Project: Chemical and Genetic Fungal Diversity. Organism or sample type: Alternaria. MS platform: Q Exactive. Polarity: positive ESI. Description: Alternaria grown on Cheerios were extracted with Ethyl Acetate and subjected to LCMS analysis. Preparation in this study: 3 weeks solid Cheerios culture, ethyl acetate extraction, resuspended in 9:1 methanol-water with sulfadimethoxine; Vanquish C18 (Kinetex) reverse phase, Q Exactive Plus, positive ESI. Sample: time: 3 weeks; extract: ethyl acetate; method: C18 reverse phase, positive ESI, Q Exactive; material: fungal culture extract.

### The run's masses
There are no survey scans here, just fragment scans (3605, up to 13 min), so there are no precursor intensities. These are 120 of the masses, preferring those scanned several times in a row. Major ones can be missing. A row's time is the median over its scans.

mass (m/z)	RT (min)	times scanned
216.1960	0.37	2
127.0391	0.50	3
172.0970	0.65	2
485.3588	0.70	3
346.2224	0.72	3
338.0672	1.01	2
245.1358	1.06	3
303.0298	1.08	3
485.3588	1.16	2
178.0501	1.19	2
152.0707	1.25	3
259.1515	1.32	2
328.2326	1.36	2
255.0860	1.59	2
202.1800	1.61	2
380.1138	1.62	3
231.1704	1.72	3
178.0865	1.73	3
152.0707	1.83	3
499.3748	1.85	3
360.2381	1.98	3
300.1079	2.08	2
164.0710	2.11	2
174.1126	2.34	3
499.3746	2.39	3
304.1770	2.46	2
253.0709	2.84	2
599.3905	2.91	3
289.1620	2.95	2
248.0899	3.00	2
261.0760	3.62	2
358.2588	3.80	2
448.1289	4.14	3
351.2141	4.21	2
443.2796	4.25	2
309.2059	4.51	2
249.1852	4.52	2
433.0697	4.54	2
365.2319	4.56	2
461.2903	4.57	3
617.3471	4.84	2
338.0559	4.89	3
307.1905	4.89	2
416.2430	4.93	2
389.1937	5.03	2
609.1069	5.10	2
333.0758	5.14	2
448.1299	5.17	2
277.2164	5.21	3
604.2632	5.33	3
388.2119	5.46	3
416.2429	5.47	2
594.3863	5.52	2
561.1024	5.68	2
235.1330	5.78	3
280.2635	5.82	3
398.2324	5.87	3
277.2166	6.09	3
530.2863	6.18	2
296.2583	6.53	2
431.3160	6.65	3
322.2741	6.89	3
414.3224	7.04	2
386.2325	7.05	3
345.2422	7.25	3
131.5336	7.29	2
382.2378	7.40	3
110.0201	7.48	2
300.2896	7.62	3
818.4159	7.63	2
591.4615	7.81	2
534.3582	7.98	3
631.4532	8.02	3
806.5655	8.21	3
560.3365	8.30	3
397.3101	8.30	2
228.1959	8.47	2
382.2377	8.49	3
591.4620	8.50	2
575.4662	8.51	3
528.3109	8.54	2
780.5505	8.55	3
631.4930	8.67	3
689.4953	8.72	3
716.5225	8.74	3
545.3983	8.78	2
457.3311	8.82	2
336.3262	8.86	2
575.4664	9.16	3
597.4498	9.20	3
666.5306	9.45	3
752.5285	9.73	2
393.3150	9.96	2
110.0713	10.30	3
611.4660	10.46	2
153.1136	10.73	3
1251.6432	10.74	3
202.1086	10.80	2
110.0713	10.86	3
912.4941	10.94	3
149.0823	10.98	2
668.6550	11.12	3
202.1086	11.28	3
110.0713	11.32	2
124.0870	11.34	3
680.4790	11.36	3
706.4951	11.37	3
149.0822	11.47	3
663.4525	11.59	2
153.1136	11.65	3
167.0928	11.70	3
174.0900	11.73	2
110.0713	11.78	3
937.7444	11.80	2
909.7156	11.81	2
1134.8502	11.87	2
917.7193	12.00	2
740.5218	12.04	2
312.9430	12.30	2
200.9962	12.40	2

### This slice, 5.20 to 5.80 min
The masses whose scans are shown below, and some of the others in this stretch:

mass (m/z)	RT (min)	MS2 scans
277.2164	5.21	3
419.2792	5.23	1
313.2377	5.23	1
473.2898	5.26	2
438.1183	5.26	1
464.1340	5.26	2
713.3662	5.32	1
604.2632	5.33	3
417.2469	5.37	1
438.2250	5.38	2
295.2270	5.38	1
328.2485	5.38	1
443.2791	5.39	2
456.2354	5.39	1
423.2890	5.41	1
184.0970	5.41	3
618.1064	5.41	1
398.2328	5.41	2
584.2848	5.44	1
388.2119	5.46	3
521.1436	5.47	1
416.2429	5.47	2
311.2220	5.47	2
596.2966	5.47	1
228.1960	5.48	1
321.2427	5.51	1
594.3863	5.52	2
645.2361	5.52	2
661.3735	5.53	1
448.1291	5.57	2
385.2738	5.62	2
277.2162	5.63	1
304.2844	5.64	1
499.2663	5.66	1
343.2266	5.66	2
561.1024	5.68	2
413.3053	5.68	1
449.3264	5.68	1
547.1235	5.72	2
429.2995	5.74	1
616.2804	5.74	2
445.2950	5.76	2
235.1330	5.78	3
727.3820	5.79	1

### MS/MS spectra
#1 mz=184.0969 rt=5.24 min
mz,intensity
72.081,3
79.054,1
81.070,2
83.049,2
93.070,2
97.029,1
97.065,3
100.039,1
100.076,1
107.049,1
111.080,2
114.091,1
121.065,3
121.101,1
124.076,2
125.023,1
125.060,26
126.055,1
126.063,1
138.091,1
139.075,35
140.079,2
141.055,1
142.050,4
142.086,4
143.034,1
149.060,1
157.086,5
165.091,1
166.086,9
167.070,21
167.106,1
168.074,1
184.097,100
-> Likely formula C9H13NO3 ([M+H]+, ion C9H14NO3+).
Peak assignments:
  72.081 = C4H10N+
  81.070 = C6H9+
  83.049 = C5H7O+
  93.070 = C7H9+
  97.065 = C6H9O+
  111.080 = C7H11O+
  121.065 = C8H9O+
  124.076 = C7H10NO+
  125.060 = C7H9O2+
  139.075 = C8H11O2+
  142.050 = C6H8NO3+
  142.086 = C7H12NO2+
  157.086 = C8H13O3+
  166.086 = C9H12NO2+
  167.070 = C9H11O3+
  184.097 = C9H14NO3+ (precursor)
Chance of each structure for C9H13NO3 [M+H]+:
  3-Aipta, CC(=O)C1=C(O)C(C(C)C)NC1=O, p=15%
  something else, p=85%

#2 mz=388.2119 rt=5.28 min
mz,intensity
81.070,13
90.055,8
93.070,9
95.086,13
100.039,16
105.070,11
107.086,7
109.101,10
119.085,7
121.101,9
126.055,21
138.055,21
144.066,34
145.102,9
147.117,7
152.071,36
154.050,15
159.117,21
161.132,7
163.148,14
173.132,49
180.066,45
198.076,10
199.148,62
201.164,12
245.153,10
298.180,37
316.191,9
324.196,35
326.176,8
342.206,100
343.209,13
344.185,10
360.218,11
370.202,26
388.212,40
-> Likely formula C22H29NO5 ([M+H]+, ion C22H30NO5+).
Peak assignments:
  81.070 = C6H9+
  90.055 = C3H8NO2+
  93.070 = C7H9+
  95.086 = C7H11+
  100.039 = C4H6NO2+
  105.070 = C8H9+
  107.086 = C8H11+
  109.101 = C8H13+
  119.085 = C9H11+
  126.055 = C6H8NO2+
  138.055 = C7H8NO2+
  144.066 = C6H10NO3+
  145.102 = C11H13+
  147.117 = C11H15+
  152.071 = C8H10NO2+
  154.050 = C7H8NO3+
  159.117 = C12H15+
  161.132 = C12H17+
  163.148 = C12H19+
  173.132 = C13H17+
  180.066 = C9H10NO3+
  198.076 = C9H12NO4+
  199.148 = C15H19+
  201.164 = C15H21+
  245.153 = C16H21O2+
  298.180 = C19H24NO2+
  316.191 = C19H26NO3+
  324.196 = C21H26NO2+
  326.176 = C20H24NO3+
  342.206 = C21H28NO3+
  344.185 = C20H26NO4+
  360.218 = C21H30NO4+
  370.202 = C22H28NO4+
  388.212 = C22H30NO5+ (precursor)

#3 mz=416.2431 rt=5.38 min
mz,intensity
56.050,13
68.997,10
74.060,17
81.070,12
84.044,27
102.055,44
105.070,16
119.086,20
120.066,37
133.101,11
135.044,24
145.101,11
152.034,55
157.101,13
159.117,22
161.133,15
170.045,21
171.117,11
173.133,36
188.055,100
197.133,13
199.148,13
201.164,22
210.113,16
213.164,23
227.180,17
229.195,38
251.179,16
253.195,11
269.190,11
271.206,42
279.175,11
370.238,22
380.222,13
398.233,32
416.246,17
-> Likely formula C24H33NO5 ([M+H]+, ion C24H34NO5+).
Peak assignments:
  56.050 = C3H6N+
  68.997 = C3HO2+
  74.060 = C3H8NO+
  81.070 = C6H9+
  84.044 = C4H6NO+
  102.055 = C4H8NO2+
  105.070 = C8H9+
  119.086 = C9H11+
  120.066 = C4H10NO3+
  133.101 = C10H13+
  135.044 = C8H7O2+
  145.101 = C11H13+
  152.034 = C7H6NO3+
  157.101 = C12H13+
  159.117 = C12H15+
  161.133 = C12H17+
  170.045 = C7H8NO4+
  171.117 = C13H15+
  173.133 = C13H17+
  188.055 = C7H10NO5+
  197.133 = C15H17+
  199.148 = C15H19+
  201.164 = C15H21+
  210.113 = C11H16NO3+
  213.164 = C16H21+
  227.180 = C17H23+
  229.195 = C17H25+
  251.179 = C19H23+
  253.195 = C19H25+
  269.190 = C19H25O+
  271.206 = C19H27O+
  279.175 = C20H23O+
  370.238 = C23H32NO3+
  380.222 = C24H30NO3+
  398.233 = C24H32NO4+
  416.246 = C24H34NO5+ (precursor)

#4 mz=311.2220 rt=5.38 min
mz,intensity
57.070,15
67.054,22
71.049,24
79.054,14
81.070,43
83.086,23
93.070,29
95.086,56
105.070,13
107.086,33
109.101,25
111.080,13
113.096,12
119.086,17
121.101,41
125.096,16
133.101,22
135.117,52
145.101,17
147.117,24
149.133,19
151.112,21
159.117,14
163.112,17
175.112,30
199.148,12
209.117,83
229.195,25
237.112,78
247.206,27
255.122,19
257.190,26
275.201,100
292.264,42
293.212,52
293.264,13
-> The ion is C18H31O4+.
Peak assignments:
  57.070 = C4H9+
  67.054 = C5H7+
  71.049 = C4H7O+
  79.054 = C6H7+
  81.070 = C6H9+
  83.086 = C6H11+
  93.070 = C7H9+
  95.086 = C7H11+
  105.070 = C8H9+
  107.086 = C8H11+
  109.101 = C8H13+
  111.080 = C7H11O+
  113.096 = C7H13O+
  119.086 = C9H11+
  125.096 = C8H13O+
  133.101 = C10H13+
  135.117 = C10H15+
  145.101 = C11H13+
  147.117 = C11H15+
  149.133 = C11H17+
  151.112 = C10H15O+
  159.117 = C12H15+
  163.112 = C11H15O+
  199.148 = C15H19+
  209.117 = C12H17O3+
  229.195 = C17H25+
  247.206 = C17H27O+
  257.190 = C18H25O+
  275.201 = C18H27O2+
  293.212 = C18H29O3+

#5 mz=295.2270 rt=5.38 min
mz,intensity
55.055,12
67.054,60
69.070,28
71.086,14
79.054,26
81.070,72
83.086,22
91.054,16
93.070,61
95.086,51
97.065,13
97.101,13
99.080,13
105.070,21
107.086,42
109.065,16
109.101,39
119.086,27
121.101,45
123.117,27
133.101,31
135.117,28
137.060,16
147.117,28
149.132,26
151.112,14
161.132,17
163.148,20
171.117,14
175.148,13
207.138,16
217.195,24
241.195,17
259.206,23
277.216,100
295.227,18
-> The ion is C18H31O3+.
Peak assignments:
  55.055 = C4H7+
  67.054 = C5H7+
  69.070 = C5H9+
  71.086 = C5H11+
  79.054 = C6H7+
  81.070 = C6H9+
  83.086 = C6H11+
  91.054 = C7H7+
  93.070 = C7H9+
  95.086 = C7H11+
  97.065 = C6H9O+
  97.101 = C7H13+
  99.080 = C6H11O+
  105.070 = C8H9+
  107.086 = C8H11+
  109.065 = C7H9O+
  109.101 = C8H13+
  119.086 = C9H11+
  123.117 = C9H15+
  133.101 = C10H13+
  135.117 = C10H15+
  137.060 = C8H9O2+
  147.117 = C11H15+
  149.132 = C11H17+
  151.112 = C10H15O+
  161.132 = C12H17+
  163.148 = C12H19+
  175.148 = C13H19+
  207.138 = C13H19O2+
  217.195 = C16H25+
  241.195 = C18H25+
  259.206 = C18H27O+
  277.216 = C18H29O2+
  295.227 = C18H31O3+ (precursor)

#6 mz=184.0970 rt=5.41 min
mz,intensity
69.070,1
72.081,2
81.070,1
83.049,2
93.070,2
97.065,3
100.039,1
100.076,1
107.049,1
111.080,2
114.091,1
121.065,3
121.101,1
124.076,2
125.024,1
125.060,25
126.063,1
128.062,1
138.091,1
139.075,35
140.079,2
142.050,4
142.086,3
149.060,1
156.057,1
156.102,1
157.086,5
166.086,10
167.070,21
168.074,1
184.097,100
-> Likely formula C9H13NO3 ([M+H]+, ion C9H14NO3+).
Peak assignments:
  72.081 = C4H10N+
  83.049 = C5H7O+
  93.070 = C7H9+
  97.065 = C6H9O+
  111.080 = C7H11O+
  121.065 = C8H9O+
  124.076 = C7H10NO+
  125.060 = C7H9O2+
  139.075 = C8H11O2+
  142.050 = C6H8NO3+
  142.086 = C7H12NO2+
  157.086 = C8H13O3+
  166.086 = C9H12NO2+
  167.070 = C9H11O3+
  184.097 = C9H14NO3+ (precursor)
Chance of each structure for C9H13NO3 [M+H]+:
  3-Aipta, CC(=O)C1=C(O)C(C(C)C)NC1=O, p=15%
  something else, p=85%

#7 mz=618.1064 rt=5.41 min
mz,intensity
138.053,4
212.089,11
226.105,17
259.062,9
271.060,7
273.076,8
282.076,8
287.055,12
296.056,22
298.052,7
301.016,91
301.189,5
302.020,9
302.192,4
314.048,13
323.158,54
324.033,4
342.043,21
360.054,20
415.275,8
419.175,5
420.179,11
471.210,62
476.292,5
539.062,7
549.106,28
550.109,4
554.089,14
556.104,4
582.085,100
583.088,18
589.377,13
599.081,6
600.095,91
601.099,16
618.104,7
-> Formula C20H23ClF3N5O12 ([M+H]+), rings plus double bonds: 10. No structure assigned.
Peak assignments:
  212.089 = C8H13F3NO2+
  226.105 = C9H15F3NO2+
  539.062 = C18H18ClF2N4O11+
  554.089 = C19H20ClF3N5O9+
  582.085 = C20H20ClF3N5O10+
  600.095 = C20H22ClF3N5O11+
  618.104 = C20H24ClF3N5O12+ (precursor)

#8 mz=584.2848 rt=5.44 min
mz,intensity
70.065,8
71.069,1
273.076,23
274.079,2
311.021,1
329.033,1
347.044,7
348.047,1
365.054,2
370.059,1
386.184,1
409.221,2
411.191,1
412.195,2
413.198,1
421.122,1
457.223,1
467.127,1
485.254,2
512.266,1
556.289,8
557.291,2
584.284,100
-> Ion formula probably C31H39N5NaO5+.
Peak assignments:
  70.065 = C4H8N+
  273.076 = C15H13O5+
  409.221 = C21H30N4NaO3+
  412.195 = C19H27N5NaO4+
  556.289 = C30H39N5NaO4+
  584.284 = C31H39N5NaO5+ (precursor)

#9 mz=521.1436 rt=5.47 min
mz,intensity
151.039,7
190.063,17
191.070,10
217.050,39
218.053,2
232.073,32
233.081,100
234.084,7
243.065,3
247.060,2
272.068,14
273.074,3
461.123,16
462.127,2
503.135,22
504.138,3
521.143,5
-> The ion is C28H25O10+.
Peak assignments:
  151.039 = C8H7O3+
  190.063 = C11H10O3+•
  191.070 = C11H11O3+
  217.050 = C12H9O4+
  232.073 = C13H12O4+•
  233.081 = C13H13O4+
  272.068 = C15H12O5+•
  461.123 = C26H21O8+
  503.135 = C28H23O9+
  521.143 = C28H25O10+ (precursor)

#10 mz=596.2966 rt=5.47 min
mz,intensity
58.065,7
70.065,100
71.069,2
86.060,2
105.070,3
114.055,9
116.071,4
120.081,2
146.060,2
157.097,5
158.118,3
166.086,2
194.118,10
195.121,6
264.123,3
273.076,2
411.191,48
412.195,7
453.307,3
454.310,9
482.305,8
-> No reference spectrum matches. No confident formula. Fragments with one fitting formula: 157.097 C7H13N2O2+, 114.055 C5H8NO2+, 70.065 C4H8N+, 58.065 C3H8N+.

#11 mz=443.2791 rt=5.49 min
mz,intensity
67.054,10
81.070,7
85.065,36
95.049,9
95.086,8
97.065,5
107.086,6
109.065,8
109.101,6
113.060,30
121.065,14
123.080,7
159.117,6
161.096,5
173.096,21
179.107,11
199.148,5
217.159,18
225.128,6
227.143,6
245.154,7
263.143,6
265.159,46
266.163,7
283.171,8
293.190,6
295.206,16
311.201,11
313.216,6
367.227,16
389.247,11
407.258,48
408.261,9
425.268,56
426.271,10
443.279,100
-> The ion is C27H39O5+.
Peak assignments:
  67.054 = C5H7+
  81.070 = C6H9+
  85.065 = C5H9O+
  95.049 = C6H7O+
  95.086 = C7H11+
  97.065 = C6H9O+
  107.086 = C8H11+
  109.065 = C7H9O+
  109.101 = C8H13+
  113.060 = C6H9O2+
  121.065 = C8H9O+
  123.080 = C8H11O+
  159.117 = C12H15+
  161.096 = C11H13O+
  173.096 = C12H13O+
  179.107 = C11H15O2+
  199.148 = C15H19+
  217.159 = C15H21O+
  225.128 = C16H17O+
  227.143 = C16H19O+
  245.154 = C16H21O2+
  265.159 = C19H21O+
  293.190 = C21H25O+
  295.206 = C21H27O+
  311.201 = C21H27O2+
  313.216 = C21H29O2+
  367.227 = C24H31O3+
  389.247 = C27H33O2+
  407.258 = C27H35O3+
  425.268 = C27H37O4+
  443.279 = C27H39O5+ (precursor)

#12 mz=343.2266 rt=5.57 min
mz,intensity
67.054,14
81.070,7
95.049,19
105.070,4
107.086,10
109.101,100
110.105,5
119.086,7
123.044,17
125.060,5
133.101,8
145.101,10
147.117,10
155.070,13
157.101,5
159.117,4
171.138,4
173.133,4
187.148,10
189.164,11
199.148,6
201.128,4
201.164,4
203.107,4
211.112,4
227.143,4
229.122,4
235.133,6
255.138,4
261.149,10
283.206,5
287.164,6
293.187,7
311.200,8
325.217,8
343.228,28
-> The ion is C22H31O3+. Class: Prenol lipids.
Peak assignments:
  67.054 = C5H7+
  81.070 = C6H9+
  95.049 = C6H7O+
  105.070 = C8H9+
  107.086 = C8H11+
  109.101 = C8H13+
  119.086 = C9H11+
  123.044 = C7H7O2+
  125.060 = C7H9O2+
  133.101 = C10H13+
  145.101 = C11H13+
  147.117 = C11H15+
  155.070 = C8H11O3+
  157.101 = C12H13+
  159.117 = C12H15+
  187.148 = C14H19+
  189.164 = C14H21+
  199.148 = C15H19+
  201.128 = C14H17O+
  201.164 = C15H21+
  229.122 = C15H17O2+
  235.133 = C14H19O3+
  255.138 = C17H19O2+
  261.149 = C16H21O3+
  283.206 = C20H27O+
  287.164 = C18H23O3+
  311.200 = C21H27O2+
  325.217 = C22H29O2+
  343.228 = C22H31O3+ (precursor)

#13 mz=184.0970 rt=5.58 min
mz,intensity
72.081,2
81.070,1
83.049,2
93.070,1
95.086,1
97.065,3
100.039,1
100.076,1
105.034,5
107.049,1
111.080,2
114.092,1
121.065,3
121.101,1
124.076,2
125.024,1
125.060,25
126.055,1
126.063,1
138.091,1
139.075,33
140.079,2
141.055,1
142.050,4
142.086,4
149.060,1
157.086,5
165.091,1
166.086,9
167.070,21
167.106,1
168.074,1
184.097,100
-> Likely formula C9H13NO3 ([M+H]+, ion C9H14NO3+).
Peak assignments:
  72.081 = C4H10N+
  81.070 = C6H9+
  83.049 = C5H7O+
  97.065 = C6H9O+
  105.034 = C7H5O+
  111.080 = C7H11O+
  121.065 = C8H9O+
  124.076 = C7H10NO+
  125.060 = C7H9O2+
  139.075 = C8H11O2+
  142.050 = C6H8NO3+
  142.086 = C7H12NO2+
  157.086 = C8H13O3+
  166.086 = C9H12NO2+
  167.070 = C9H11O3+
  184.097 = C9H14NO3+ (precursor)
Chance of each structure for C9H13NO3 [M+H]+:
  3-Aipta, CC(=O)C1=C(O)C(C(C)C)NC1=O, p=15%
  something else, p=85%

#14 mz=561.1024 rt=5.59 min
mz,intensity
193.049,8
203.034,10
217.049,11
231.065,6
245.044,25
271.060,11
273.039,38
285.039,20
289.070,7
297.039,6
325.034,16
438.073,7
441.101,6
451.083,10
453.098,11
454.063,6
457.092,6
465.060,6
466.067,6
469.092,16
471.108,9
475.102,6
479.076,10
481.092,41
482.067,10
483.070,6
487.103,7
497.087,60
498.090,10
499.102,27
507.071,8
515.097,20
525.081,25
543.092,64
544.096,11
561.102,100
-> The ion is C29H21O12+.
Peak assignments:
  193.049 = C10H9O4+
  203.034 = C11H7O4+
  217.049 = C12H9O4+
  231.065 = C13H11O4+
  245.044 = C13H9O5+
  271.060 = C15H11O5+
  273.039 = C14H9O6+
  285.039 = C15H9O6+
  289.070 = C15H13O6+
  297.039 = C16H9O6+
  325.034 = C17H9O7+
  438.073 = C26H14O7+•
  451.083 = C27H15O7+
  453.098 = C27H17O7+
  457.092 = C26H17O8+
  469.092 = C27H17O8+
  471.108 = C27H19O8+
  475.102 = C26H19O9+
  479.076 = C28H15O8+
  481.092 = C28H17O8+
  483.070 = C27H15O9+
  487.103 = C27H19O9+
  497.087 = C28H17O9+
  499.102 = C28H19O9+
  507.071 = C29H15O9+
  515.097 = C28H19O10+
  525.081 = C29H17O10+
  543.092 = C29H19O11+
  561.102 = C29H21O12+ (precursor)

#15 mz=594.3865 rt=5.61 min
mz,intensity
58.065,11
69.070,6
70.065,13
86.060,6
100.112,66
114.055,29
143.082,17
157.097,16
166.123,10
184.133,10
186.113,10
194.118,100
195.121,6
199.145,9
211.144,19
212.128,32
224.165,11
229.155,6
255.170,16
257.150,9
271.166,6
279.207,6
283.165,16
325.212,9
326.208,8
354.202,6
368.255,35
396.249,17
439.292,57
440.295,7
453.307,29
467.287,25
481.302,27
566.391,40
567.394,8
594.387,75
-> Likely formula C30H51N5O7 ([M+H]+, ion C30H52N5O7+). Class: Peptidomimetics.
Peak assignments:
  58.065 = C3H8N+
  69.070 = C5H9+
  70.065 = C4H8N+
  86.060 = C4H8NO+
  100.112 = C6H14N+
  114.055 = C5H8NO2+
  143.082 = C6H11N2O2+
  157.097 = C7H13N2O2+
  166.123 = C10H16NO+
  184.133 = C10H18NO2+
  186.113 = C9H16NO3+
  194.118 = C11H16NO2+
  199.145 = C10H19N2O2+
  211.144 = C11H19N2O2+
  212.128 = C11H18NO3+
  224.165 = C13H22NO2+
  229.155 = C11H21N2O3+
  255.170 = C13H23N2O3+
  257.150 = C12H21N2O4+
  271.166 = C13H23N2O4+
  279.207 = C16H27N2O2+
  283.165 = C14H23N2O4+
  325.212 = C17H29N2O4+
  326.208 = C16H28N3O4+
  354.202 = C17H28N3O5+
  368.255 = C19H34N3O4+
  396.249 = C20H34N3O5+
  439.292 = C22H39N4O5+
  453.307 = C23H41N4O5+
  467.287 = C23H39N4O6+
  481.302 = C24H41N4O6+
  566.391 = C29H52N5O6+
  594.387 = C30H52N5O7+ (precursor)
Chance of each structure for C30H51N5O7 [M+H]+:
  Destruxin B, CCC(C)C1N=C(O)C2CCCN2C(=O)C(CC(C)C)OC(=O)CCN=C(O)C(C)N(C)C(=O)C(C(C)C)N(C)C1=O, p=10%
  Bursaphelocide-B, CCC(C)C1N=C(O)C2CCCN2C(=O)C(C(C)CC)OC(=O)CCN=C(O)C(C)N(C)C(=O)C(C(C)C)N(C)C1=O, p=5%
  something else, p=85%

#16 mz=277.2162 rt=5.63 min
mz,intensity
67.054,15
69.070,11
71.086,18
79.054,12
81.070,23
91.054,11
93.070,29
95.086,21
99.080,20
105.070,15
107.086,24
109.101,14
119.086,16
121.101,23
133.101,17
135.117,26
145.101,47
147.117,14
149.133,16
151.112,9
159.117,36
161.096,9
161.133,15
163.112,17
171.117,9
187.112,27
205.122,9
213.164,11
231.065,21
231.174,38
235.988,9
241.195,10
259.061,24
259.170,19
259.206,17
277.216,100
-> The ion is C18H29O2+.
Peak assignments:
  67.054 = C5H7+
  69.070 = C5H9+
  71.086 = C5H11+
  79.054 = C6H7+
  81.070 = C6H9+
  91.054 = C7H7+
  93.070 = C7H9+
  95.086 = C7H11+
  99.080 = C6H11O+
  105.070 = C8H9+
  107.086 = C8H11+
  109.101 = C8H13+
  119.086 = C9H11+
  133.101 = C10H13+
  135.117 = C10H15+
  145.101 = C11H13+
  147.117 = C11H15+
  149.133 = C11H17+
  151.112 = C10H15O+
  159.117 = C12H15+
  161.096 = C11H13O+
  161.133 = C12H17+
  163.112 = C11H15O+
  205.122 = C13H17O2+
  213.164 = C16H21+
  231.174 = C16H23O+
  241.195 = C18H25+
  259.206 = C18H27O+
  277.216 = C18H29O2+ (precursor)

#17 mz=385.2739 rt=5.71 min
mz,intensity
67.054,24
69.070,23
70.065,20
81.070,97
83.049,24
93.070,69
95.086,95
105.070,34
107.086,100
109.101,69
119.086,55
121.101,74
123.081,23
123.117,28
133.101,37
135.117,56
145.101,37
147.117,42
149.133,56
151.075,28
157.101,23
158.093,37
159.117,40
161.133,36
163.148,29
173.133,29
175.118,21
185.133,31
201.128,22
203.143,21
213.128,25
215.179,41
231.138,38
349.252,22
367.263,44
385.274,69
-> [M+H-H2O]+, C25H38O4, CC1=CCC2(C)C(=O)C(O)=C(C(C)CO)C2CC=C(C)C(O)CCC(C)=CCC1, terpestacin [level 2]. Class: Organooxygen compounds.
Peak assignments:
  81.070 = C6H9+
  93.070 = C7H9+
  95.086 = C7H11+
  105.070 = C8H9+
  107.086 = C8H11+
  109.101 = C8H13+
  119.086 = C9H11+
  123.117 = C9H15+
  133.101 = C10H13+
  135.117 = C10H15+
  145.101 = C11H13+
  147.117 = C11H15+
  149.133 = C11H17+
  151.075 = C9H11O2+
  157.101 = C12H13+
  159.117 = C12H15+
  161.133 = C12H17+
  163.148 = C12H19+
  173.133 = C13H17+
  185.133 = C14H17+
  203.143 = C14H19O+
  213.128 = C15H17O+
  215.179 = C16H23+
  231.138 = C15H19O2+
  349.252 = C25H33O+
  367.263 = C25H35O2+
  385.274 = C25H37O3+ (precursor)

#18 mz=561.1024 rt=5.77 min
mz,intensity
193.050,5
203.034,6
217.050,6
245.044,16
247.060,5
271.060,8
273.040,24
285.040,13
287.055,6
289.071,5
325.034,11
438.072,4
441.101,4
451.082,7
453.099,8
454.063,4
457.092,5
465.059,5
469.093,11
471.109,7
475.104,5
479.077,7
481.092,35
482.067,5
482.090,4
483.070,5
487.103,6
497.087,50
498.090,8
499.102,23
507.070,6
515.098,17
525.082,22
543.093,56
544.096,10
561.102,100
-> The ion is C29H21O12+.
Peak assignments:
  193.050 = C10H9O4+
  203.034 = C11H7O4+
  217.050 = C12H9O4+
  245.044 = C13H9O5+
  247.060 = C13H11O5+
  271.060 = C15H11O5+
  273.040 = C14H9O6+
  285.040 = C15H9O6+
  287.055 = C15H11O6+
  289.071 = C15H13O6+
  325.034 = C17H9O7+
  451.082 = C27H15O7+
  457.092 = C26H17O8+
  469.093 = C27H17O8+
  471.109 = C27H19O8+
  475.104 = C26H19O9+
  479.077 = C28H15O8+
  481.092 = C28H17O8+
  487.103 = C27H19O9+
  497.087 = C28H17O9+
  499.102 = C28H19O9+
  507.070 = C29H15O9+
  515.098 = C28H19O10+
  525.082 = C29H17O10+
  543.093 = C29H19O11+
  561.102 = C29H21O12+ (precursor)

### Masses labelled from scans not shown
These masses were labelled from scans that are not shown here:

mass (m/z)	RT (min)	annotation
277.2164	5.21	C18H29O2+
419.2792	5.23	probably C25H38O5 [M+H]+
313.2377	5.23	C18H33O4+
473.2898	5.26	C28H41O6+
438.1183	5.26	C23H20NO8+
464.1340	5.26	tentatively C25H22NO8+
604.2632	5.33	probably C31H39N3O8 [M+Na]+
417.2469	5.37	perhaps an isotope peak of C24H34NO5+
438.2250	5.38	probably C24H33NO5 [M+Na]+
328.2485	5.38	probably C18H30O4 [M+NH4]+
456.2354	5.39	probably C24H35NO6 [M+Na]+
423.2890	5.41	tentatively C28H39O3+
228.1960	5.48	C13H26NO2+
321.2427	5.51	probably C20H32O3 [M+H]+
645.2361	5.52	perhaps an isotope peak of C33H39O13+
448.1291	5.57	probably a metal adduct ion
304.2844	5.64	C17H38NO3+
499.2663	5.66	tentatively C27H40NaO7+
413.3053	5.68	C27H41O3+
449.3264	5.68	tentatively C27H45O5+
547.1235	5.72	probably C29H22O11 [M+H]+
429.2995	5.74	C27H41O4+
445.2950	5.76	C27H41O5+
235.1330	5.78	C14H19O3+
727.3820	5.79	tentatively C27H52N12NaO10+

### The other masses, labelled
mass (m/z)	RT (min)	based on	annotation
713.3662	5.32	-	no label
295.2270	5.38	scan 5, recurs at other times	C18H31O3+ (perhaps background, or a peak's tail)
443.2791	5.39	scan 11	C27H39O5+
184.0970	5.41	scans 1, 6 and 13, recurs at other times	probably C9H13NO3 [M+H]+ (perhaps background, or a peak's tail)
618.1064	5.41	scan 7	probably C20H23ClF3N5O12 [M+H]+
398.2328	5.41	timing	probably [M+H-H2O]+ of the molecule that gives 416.2429 (C24H33NO5)
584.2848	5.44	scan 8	tentatively C31H39N5NaO5+
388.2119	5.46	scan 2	probably C22H29NO5 [M+H]+
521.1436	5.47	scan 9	C28H25O10+
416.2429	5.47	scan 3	probably C24H33NO5 [M+H]+
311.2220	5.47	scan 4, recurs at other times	C18H31O4+ (perhaps background, or a peak's tail)
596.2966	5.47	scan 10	no label
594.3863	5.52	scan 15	probably C30H51N5O7 [M+H]+
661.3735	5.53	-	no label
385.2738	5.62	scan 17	putatively terpestacin, C25H38O4 [M+H-H2O]+
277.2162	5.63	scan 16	C18H29O2+
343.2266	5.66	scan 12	C22H31O3+
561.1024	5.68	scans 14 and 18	C29H21O12+
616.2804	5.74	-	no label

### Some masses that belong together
- At 5.47 min, 2 masses probably come from one molecule, C24H33NO5: 416.2429 [M+H]+ and 398.2328 [M+H-H2O]+.